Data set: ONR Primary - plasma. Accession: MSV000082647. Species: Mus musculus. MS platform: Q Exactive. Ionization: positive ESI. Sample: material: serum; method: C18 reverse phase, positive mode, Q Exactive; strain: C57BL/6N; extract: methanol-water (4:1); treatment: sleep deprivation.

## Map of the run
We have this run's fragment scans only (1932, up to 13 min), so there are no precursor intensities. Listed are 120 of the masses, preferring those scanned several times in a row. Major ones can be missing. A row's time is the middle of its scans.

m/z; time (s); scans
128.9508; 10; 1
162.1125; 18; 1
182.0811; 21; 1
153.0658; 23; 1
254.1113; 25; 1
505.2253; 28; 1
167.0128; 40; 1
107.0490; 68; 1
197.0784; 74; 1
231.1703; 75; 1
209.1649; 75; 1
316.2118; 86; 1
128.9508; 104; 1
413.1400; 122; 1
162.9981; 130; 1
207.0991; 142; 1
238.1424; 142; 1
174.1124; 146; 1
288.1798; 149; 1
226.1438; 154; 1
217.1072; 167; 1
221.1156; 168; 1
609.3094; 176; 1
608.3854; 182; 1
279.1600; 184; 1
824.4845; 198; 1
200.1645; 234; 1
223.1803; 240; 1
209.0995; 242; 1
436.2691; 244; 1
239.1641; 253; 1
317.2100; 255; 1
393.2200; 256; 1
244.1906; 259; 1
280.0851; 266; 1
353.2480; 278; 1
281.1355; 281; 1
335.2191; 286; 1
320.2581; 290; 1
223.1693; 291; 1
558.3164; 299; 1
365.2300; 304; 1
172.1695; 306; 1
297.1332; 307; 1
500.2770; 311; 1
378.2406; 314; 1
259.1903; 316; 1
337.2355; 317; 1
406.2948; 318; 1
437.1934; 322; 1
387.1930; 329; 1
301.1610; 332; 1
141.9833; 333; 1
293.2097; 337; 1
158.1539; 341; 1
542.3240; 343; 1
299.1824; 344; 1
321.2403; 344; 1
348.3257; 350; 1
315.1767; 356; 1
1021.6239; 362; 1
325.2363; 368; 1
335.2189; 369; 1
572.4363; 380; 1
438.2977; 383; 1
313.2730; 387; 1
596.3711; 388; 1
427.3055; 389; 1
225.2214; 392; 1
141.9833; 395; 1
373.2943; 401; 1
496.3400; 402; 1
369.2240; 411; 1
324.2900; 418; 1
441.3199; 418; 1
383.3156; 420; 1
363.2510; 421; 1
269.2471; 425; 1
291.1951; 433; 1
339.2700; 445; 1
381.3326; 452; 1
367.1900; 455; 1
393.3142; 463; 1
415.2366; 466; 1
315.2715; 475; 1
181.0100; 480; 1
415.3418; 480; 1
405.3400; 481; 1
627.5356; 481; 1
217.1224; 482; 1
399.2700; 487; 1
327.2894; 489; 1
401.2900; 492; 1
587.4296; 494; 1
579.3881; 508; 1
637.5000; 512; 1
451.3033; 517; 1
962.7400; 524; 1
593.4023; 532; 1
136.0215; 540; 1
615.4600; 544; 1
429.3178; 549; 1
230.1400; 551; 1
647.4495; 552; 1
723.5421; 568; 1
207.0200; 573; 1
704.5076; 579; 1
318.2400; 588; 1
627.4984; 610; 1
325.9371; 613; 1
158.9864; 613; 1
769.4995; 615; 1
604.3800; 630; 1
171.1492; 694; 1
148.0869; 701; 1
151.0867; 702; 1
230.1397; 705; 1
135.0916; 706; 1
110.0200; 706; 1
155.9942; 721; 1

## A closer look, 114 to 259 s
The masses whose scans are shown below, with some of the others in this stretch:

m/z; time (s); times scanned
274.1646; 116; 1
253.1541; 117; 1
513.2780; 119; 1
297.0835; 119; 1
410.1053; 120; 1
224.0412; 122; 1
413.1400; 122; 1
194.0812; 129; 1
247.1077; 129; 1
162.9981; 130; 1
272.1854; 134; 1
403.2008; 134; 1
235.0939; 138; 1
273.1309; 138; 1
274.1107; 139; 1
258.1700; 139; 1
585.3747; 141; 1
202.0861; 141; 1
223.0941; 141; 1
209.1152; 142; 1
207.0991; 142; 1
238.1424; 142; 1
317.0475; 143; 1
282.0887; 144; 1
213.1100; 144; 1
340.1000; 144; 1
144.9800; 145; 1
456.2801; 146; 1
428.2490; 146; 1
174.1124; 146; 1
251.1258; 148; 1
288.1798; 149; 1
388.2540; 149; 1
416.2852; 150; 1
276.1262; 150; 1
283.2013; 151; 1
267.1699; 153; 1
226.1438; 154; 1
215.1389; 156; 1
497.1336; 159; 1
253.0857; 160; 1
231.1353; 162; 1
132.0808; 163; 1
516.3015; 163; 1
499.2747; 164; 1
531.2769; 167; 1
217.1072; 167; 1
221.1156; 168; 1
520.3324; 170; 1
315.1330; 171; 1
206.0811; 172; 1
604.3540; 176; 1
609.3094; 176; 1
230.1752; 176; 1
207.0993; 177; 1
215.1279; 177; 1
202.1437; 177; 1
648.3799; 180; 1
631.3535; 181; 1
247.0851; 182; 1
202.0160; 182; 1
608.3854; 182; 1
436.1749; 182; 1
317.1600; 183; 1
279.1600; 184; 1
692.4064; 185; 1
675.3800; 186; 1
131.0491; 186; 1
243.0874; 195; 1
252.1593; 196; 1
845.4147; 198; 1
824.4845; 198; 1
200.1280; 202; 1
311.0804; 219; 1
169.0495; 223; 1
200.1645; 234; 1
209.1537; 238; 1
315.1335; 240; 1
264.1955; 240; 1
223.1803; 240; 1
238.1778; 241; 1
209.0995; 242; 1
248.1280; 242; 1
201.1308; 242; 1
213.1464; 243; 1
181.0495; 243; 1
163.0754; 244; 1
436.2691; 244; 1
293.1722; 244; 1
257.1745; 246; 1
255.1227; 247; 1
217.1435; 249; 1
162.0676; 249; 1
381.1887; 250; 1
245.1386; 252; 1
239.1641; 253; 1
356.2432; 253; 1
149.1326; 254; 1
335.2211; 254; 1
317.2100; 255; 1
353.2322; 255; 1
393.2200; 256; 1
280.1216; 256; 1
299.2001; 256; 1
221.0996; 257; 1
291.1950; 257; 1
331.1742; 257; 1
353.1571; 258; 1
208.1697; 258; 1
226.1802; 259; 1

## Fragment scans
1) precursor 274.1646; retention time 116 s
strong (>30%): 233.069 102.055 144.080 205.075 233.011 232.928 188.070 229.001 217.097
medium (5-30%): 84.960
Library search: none. No confident formula. Fragments with one fitting formula: 102.055 C4H8NO2+.

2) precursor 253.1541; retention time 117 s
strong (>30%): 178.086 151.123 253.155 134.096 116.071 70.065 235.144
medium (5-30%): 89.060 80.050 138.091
Ion formula probably C13H21N2O3+. Estimated probability 0.75.

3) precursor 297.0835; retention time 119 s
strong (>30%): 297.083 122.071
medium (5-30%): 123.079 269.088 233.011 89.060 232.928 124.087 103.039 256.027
[M+H]+ of C12H16N4OS2, probably Cc1ncc(Cn2c(C)c(CCO)sc2=S)c(N)n1. Estimated probability 0.70. Likely class: Diazines.
Candidates for C12H16N4OS2 [M+H]+, with the chance of each:
- Cc1ncc(Cn2c(C)c(CCO)sc2=S)c(N)n1: 70%
- something else: 30%

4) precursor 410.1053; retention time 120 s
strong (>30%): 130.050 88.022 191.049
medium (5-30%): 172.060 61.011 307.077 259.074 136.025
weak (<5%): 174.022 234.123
C14H24N3O7S2+; most likely C14H23N3O7S2 as [M+H]+. No structure assigned. Estimated probability 0.99. Likely class: Carboxylic acids and derivatives.
Candidates for C14H23N3O7S2 [M+H]+, with the chance of each:
- CSCSCC(NC(=O)CCC(NC(C)=O)C(=O)O)C(=O)NCC(=O)O (in silico): 21%
- CSCSCC(NC(=O)C(CCC(=O)O)NC(C)=O)C(=O)NCC(=O)O: 8%
- something else: 71%

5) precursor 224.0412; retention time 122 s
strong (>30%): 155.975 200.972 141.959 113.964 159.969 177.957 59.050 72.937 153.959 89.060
Reads as inorganic or metal-containing ion. Estimated probability 0.80.

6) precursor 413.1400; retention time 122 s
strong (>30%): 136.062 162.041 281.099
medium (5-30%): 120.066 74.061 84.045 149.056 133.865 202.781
[M+H]+, C15H20N6O8, CC(O)C(NC(=O)Nc1ncnc2c1ncn2C1OC(CO)C(O)C1O)C(=O)O, N6-Threonylcarbamoyladenosine [level 2] Regioisomers cannot be ruled out by MS2. Belongs to Purine nucleosides.

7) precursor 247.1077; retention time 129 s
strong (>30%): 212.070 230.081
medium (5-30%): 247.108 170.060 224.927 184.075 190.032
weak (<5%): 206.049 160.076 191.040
Ion formula C13H15N2O3+; adduct and structure open. Estimated probability 1.00.

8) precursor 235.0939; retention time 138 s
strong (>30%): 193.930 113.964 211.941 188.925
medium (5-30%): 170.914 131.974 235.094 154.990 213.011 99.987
Reads as inorganic or metal-containing ion. Estimated probability 0.80.

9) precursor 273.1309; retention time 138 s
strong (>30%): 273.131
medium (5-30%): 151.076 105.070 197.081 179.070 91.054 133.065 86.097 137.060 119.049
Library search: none. No confident formula. Fragments with one fitting formula: 105.070 C8H9+, 91.054 C7H7+, 86.097 C5H12N+. Often a marker: 91.054 (benzyl or tropylium), 86.097 (leucine or isoleucine immonium); isomers are possible.

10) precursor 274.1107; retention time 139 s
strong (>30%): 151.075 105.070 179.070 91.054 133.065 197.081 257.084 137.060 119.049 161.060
Ion formula probably C12H20NO4S+. Estimated probability 0.80.

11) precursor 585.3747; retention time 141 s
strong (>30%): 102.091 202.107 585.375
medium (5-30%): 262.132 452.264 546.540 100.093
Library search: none. Ranked ion formulas (unconfirmed): C30H53N2O9+ 0.23. Fragments with one fitting formula: 102.091 C5H12NO+.

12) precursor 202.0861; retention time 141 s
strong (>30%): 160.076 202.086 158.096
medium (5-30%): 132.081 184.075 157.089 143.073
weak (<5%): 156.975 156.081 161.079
Ion formula C12H12NO2+; adduct and structure open. Estimated probability 0.99.

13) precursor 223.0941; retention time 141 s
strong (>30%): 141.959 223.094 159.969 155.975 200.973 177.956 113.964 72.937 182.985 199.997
Reads as inorganic or metal-containing ion. Estimated probability 0.80.

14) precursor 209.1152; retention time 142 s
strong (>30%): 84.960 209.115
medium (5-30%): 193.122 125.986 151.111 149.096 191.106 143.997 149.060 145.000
Ion formula probably C10H18NaO3+. The call may need more than this one scan. Much of the strong signal is not assigned to this ion.

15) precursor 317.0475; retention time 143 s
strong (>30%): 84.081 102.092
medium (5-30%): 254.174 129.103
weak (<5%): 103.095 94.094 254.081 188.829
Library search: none. No confident formula. Fragments with one fitting formula: 102.092 C5H12NO+, 84.081 C5H10N+. Often a marker: 84.081 (lysine or pipecolate immonium); isomers are possible.

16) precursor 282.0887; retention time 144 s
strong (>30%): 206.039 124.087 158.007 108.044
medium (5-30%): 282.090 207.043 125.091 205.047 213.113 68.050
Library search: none. No confident formula. Fragments with one fitting formula: 124.087 C6H10N3+, 108.044 C6H6NO+, 68.050 C4H6N+.

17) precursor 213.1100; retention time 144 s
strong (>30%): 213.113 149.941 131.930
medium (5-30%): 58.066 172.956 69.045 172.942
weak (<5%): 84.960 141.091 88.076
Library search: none. No confident formula. Fragments with one fitting formula: 88.076 C4H10NO+, 69.045 C3H5N2+, 58.066 C3H8N+.

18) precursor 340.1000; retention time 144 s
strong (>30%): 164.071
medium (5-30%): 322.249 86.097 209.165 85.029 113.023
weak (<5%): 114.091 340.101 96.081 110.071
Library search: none. No confident formula. Fragments with one fitting formula: 113.023 C5H5O3+, 86.097 C5H12N+, 85.029 C4H5O2+.

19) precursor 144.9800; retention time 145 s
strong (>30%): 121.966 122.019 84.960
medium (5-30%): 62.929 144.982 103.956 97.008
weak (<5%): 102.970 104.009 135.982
Reads as inorganic or metal-containing ion. Estimated probability 0.80.

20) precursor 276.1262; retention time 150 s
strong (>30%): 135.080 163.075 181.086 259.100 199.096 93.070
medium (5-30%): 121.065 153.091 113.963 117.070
C12H22NO4S+; most likely C12H18O4S as [M+NH4]+. No structure assigned. Estimated probability 0.92.

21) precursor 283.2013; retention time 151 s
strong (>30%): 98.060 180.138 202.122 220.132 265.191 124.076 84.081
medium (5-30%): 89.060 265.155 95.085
Ion formula C15H27N2O3+; adduct and structure open. Estimated probability 0.93.

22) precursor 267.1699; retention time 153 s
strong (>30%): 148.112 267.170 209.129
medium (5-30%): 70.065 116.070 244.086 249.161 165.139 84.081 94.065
Ion formula probably C14H23N2O3+. Estimated probability 0.70. Likely class: Carboxylic acids and derivatives.

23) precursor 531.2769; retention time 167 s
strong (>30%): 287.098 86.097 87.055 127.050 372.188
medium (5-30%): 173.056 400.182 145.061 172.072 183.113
C22H39N6O9+; most likely C22H38N6O9 as [M+H]+. No structure assigned. Estimated probability 0.99.

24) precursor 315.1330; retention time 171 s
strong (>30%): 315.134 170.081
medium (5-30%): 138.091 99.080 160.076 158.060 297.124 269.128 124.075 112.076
C17H19N2O4+; most likely C17H18N2O4 as [M+H]+. No structure assigned. Estimated probability 0.86.

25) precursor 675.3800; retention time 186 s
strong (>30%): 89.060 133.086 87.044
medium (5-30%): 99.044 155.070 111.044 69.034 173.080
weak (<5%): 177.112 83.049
Ion formula probably C30H59O16+. Estimated probability 0.72.

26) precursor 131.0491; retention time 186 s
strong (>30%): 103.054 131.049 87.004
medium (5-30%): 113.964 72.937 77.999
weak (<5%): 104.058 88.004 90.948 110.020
Ion formula C9H7O+; adduct and structure open. Estimated probability 0.92.
Candidates, with the chance of each:
- Cinnamic acid, O=C(O)C=Cc1ccccc1 as [M+H-H2O]+: 22%
- Indenone, O=C1C=Cc2ccccc21 as [M+H]+: 4%
- something else: 74%

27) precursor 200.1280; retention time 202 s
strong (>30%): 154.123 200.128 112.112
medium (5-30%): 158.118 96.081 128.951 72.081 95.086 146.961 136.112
C10H18NO3+; most likely C10H17NO3 as [M+H]+. No structure assigned. Estimated probability 0.95. Likely class: Carboxylic acids and derivatives.

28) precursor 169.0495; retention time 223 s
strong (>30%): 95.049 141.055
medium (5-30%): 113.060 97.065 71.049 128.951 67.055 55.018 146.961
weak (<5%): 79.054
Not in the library, but it fragments like patulin (O=C1C=C2C(=CCOC2O)O1) offset by +14.0157 = +CH2. (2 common, 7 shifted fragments) So [M+H]+ of C8H8O4. The link is tentative.

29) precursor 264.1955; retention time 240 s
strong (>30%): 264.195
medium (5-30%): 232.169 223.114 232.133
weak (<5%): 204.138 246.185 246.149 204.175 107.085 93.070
Ion formula C16H26NO2+; adduct and structure open. Estimated probability 0.96.

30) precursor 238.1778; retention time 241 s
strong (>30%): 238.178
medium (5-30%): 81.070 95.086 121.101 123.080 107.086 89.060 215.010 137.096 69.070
Ion formula C12H25NNaO2+; adduct and structure open. This ion alone may not settle the call. Estimated probability 0.93.

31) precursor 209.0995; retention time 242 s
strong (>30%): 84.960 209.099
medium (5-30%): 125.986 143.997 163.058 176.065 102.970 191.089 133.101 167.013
Ion formula probably C12H17OS+. The call may need more than this one scan. Much of the strong signal is not assigned to this ion.

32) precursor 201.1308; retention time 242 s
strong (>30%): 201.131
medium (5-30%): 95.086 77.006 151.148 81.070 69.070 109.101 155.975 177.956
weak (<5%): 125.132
Ion formula C11H21OS+; adduct and structure open. Estimated probability 0.99.

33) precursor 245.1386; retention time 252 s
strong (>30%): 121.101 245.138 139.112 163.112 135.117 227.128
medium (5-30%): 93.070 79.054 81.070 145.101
Ion formula C12H21O5+; adduct and structure open. Estimated probability 1.00.

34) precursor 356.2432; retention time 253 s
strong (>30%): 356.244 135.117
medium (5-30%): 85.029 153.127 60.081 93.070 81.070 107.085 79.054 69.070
CAR 12:2;O, C19H33NO5, [M+H]+; acylcarnitine by its class-specific fragments. The places of the oxygens and of any double bond are not determined.

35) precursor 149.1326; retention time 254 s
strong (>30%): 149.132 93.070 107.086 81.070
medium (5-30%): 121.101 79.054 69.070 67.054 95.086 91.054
Ion formula C11H17+; adduct and structure open. Estimated probability 1.00.

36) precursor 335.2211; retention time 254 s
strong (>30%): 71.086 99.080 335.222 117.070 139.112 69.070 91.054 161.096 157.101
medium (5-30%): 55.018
Ion formula C20H31O4+; adduct and structure open. Estimated probability 1.00.
Candidates for C20H32O5 [M+H-H2O]+, with the chance of each:
- 15-keto-PGF2alpha (LMFA03010026), CCCCCC(=O)C=CC1C(O)CC(O)C1CC=CCCCC(=O)O: 21%
- something else: 79%

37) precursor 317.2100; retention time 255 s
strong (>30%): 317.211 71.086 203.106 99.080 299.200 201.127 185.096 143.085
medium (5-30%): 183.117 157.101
Ion formula C20H29O3+; adduct and structure open. May be an in-source fragment. Estimated probability 1.00.

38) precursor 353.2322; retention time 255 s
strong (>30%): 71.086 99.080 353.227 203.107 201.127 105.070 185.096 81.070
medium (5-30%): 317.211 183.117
Ion formula C20H33O5+; adduct and structure open. Estimated probability 1.00.

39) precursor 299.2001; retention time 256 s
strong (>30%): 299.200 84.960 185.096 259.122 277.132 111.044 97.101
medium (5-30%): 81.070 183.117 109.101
Ion formula probably C20H27O2+. Estimated probability 0.65.

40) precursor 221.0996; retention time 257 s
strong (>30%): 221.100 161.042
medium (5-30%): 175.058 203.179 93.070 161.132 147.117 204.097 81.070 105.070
C13H17OS+; most likely C13H16OS as [M+H]+. No structure assigned. Estimated probability 0.78.

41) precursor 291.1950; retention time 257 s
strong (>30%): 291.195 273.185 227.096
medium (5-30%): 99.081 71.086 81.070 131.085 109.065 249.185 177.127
Ion formula C18H27O3+; adduct and structure open. Estimated probability 0.99.

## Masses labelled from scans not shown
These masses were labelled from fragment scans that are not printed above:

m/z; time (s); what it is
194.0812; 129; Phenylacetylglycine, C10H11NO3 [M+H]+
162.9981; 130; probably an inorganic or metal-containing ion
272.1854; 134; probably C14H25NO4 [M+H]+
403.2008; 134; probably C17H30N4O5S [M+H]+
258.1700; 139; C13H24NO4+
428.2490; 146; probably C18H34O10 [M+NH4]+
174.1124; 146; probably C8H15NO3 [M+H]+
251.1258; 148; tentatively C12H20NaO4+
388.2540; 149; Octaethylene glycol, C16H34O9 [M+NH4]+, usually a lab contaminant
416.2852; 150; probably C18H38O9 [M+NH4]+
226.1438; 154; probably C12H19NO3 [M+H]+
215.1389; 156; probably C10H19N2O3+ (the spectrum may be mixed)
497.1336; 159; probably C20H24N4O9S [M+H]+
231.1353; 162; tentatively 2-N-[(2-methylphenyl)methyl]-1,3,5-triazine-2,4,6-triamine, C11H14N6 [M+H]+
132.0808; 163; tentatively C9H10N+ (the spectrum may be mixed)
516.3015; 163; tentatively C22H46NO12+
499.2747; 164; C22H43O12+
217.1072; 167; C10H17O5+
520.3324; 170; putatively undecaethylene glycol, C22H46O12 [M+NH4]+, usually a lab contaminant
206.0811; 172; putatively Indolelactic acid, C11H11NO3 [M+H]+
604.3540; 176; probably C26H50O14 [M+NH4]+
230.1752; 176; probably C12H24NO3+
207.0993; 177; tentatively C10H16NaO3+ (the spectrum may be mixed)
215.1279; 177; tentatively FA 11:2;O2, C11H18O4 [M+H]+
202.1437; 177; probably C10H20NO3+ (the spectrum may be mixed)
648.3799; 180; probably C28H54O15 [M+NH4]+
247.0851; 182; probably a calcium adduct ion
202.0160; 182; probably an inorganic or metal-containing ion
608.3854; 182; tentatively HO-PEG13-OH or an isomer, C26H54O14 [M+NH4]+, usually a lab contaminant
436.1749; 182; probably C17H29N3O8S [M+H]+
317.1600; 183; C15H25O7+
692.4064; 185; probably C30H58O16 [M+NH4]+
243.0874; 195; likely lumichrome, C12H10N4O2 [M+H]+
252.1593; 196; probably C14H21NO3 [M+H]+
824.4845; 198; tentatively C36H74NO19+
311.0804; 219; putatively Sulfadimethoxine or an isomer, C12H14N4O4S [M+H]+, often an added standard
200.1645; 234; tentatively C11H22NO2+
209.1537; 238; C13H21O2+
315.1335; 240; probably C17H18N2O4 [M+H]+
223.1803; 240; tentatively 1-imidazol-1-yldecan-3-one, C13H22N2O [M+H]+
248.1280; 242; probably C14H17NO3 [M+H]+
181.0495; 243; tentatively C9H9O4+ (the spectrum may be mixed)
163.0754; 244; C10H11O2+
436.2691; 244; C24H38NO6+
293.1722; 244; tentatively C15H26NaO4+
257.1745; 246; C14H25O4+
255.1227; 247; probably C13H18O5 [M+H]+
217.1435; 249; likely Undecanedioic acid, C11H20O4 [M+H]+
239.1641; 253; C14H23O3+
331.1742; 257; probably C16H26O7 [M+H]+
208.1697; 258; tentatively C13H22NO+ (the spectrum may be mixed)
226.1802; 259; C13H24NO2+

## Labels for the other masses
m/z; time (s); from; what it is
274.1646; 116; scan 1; not assigned
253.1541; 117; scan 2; tentatively C13H21N2O3+
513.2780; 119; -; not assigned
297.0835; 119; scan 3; likely Cc1ncc(Cn2c(C)c(CCO)sc2=S)c(N)n1, C12H16N4OS2 [M+H]+
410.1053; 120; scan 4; probably C14H23N3O7S2 [M+H]+
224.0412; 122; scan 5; probably an inorganic or metal-containing ion
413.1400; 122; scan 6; putatively N6-Threonylcarbamoyladenosine, C15H20N6O8 [M+H]+
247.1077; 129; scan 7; C13H15N2O3+
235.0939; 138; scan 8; probably an inorganic or metal-containing ion
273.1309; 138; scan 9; not assigned
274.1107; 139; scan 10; tentatively C12H20NO4S+
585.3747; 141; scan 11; not assigned
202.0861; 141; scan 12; C12H12NO2+
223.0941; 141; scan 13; probably an inorganic or metal-containing ion
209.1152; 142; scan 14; tentatively C10H18NaO3+ (the spectrum may be mixed)
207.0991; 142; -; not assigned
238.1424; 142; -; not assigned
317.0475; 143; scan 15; not assigned
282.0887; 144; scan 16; not assigned
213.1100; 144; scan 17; not assigned
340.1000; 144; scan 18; not assigned
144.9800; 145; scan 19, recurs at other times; probably an inorganic or metal-containing ion (perhaps background, or a peak's tail)
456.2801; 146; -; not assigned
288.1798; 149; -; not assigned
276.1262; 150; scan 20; probably C12H18O4S [M+NH4]+
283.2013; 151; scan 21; C15H27N2O3+
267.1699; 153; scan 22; tentatively C14H23N2O3+
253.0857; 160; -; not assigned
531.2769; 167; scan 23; probably C22H38N6O9 [M+H]+
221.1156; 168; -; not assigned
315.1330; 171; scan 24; probably C17H18N2O4 [M+H]+
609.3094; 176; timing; probably [M+Na]+ of the molecule that gives 604.3540 (C26H50O14)
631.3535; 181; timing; probably [M+H]+ of the molecule that gives 648.3799 (C28H54O15)
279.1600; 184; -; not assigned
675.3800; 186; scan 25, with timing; probably [M+H]+ of the molecule that gives 692.4064 (C30H58O16)
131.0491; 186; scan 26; C9H7O+
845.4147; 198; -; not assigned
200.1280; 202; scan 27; probably C10H17NO3 [M+H]+
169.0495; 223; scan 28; probably C8H8O4 [M+H]+
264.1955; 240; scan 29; C16H26NO2+
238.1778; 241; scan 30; probably C12H25NNaO2+
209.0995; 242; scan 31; tentatively C12H17OS+ (the spectrum may be mixed)
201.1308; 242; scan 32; C11H21OS+
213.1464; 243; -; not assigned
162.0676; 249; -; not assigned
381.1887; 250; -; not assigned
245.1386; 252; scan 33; C12H21O5+
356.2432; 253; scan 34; CAR 12:2;O, C19H33NO5 [M+H]+
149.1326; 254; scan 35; C11H17+
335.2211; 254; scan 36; C20H31O4+
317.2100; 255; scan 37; C20H29O3+
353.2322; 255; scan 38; C20H33O5+
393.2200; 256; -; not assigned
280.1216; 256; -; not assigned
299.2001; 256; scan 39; tentatively C20H27O2+
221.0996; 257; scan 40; probably C13H16OS [M+H]+
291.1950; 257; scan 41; C18H27O3+
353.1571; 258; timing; probably [M+Na]+ of the molecule that gives 331.1742 (C16H26O7)

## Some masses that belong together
- At 176 s, 2 masses probably come from one molecule, C26H50O14: 604.3540 [M+NH4]+ and 609.3094 [M+Na]+.
- At 180 s, 2 masses probably come from one molecule, C28H54O15: 648.3799 [M+NH4]+ and 631.3535 [M+H]+.
- At 185 s, 2 masses probably come from one molecule, C30H58O16: 692.4064 [M+NH4]+ and 675.3800 [M+H]+.
- At 257 s, 2 masses probably come from one molecule, C16H26O7: 331.1742 [M+H]+ and 353.1571 [M+Na]+.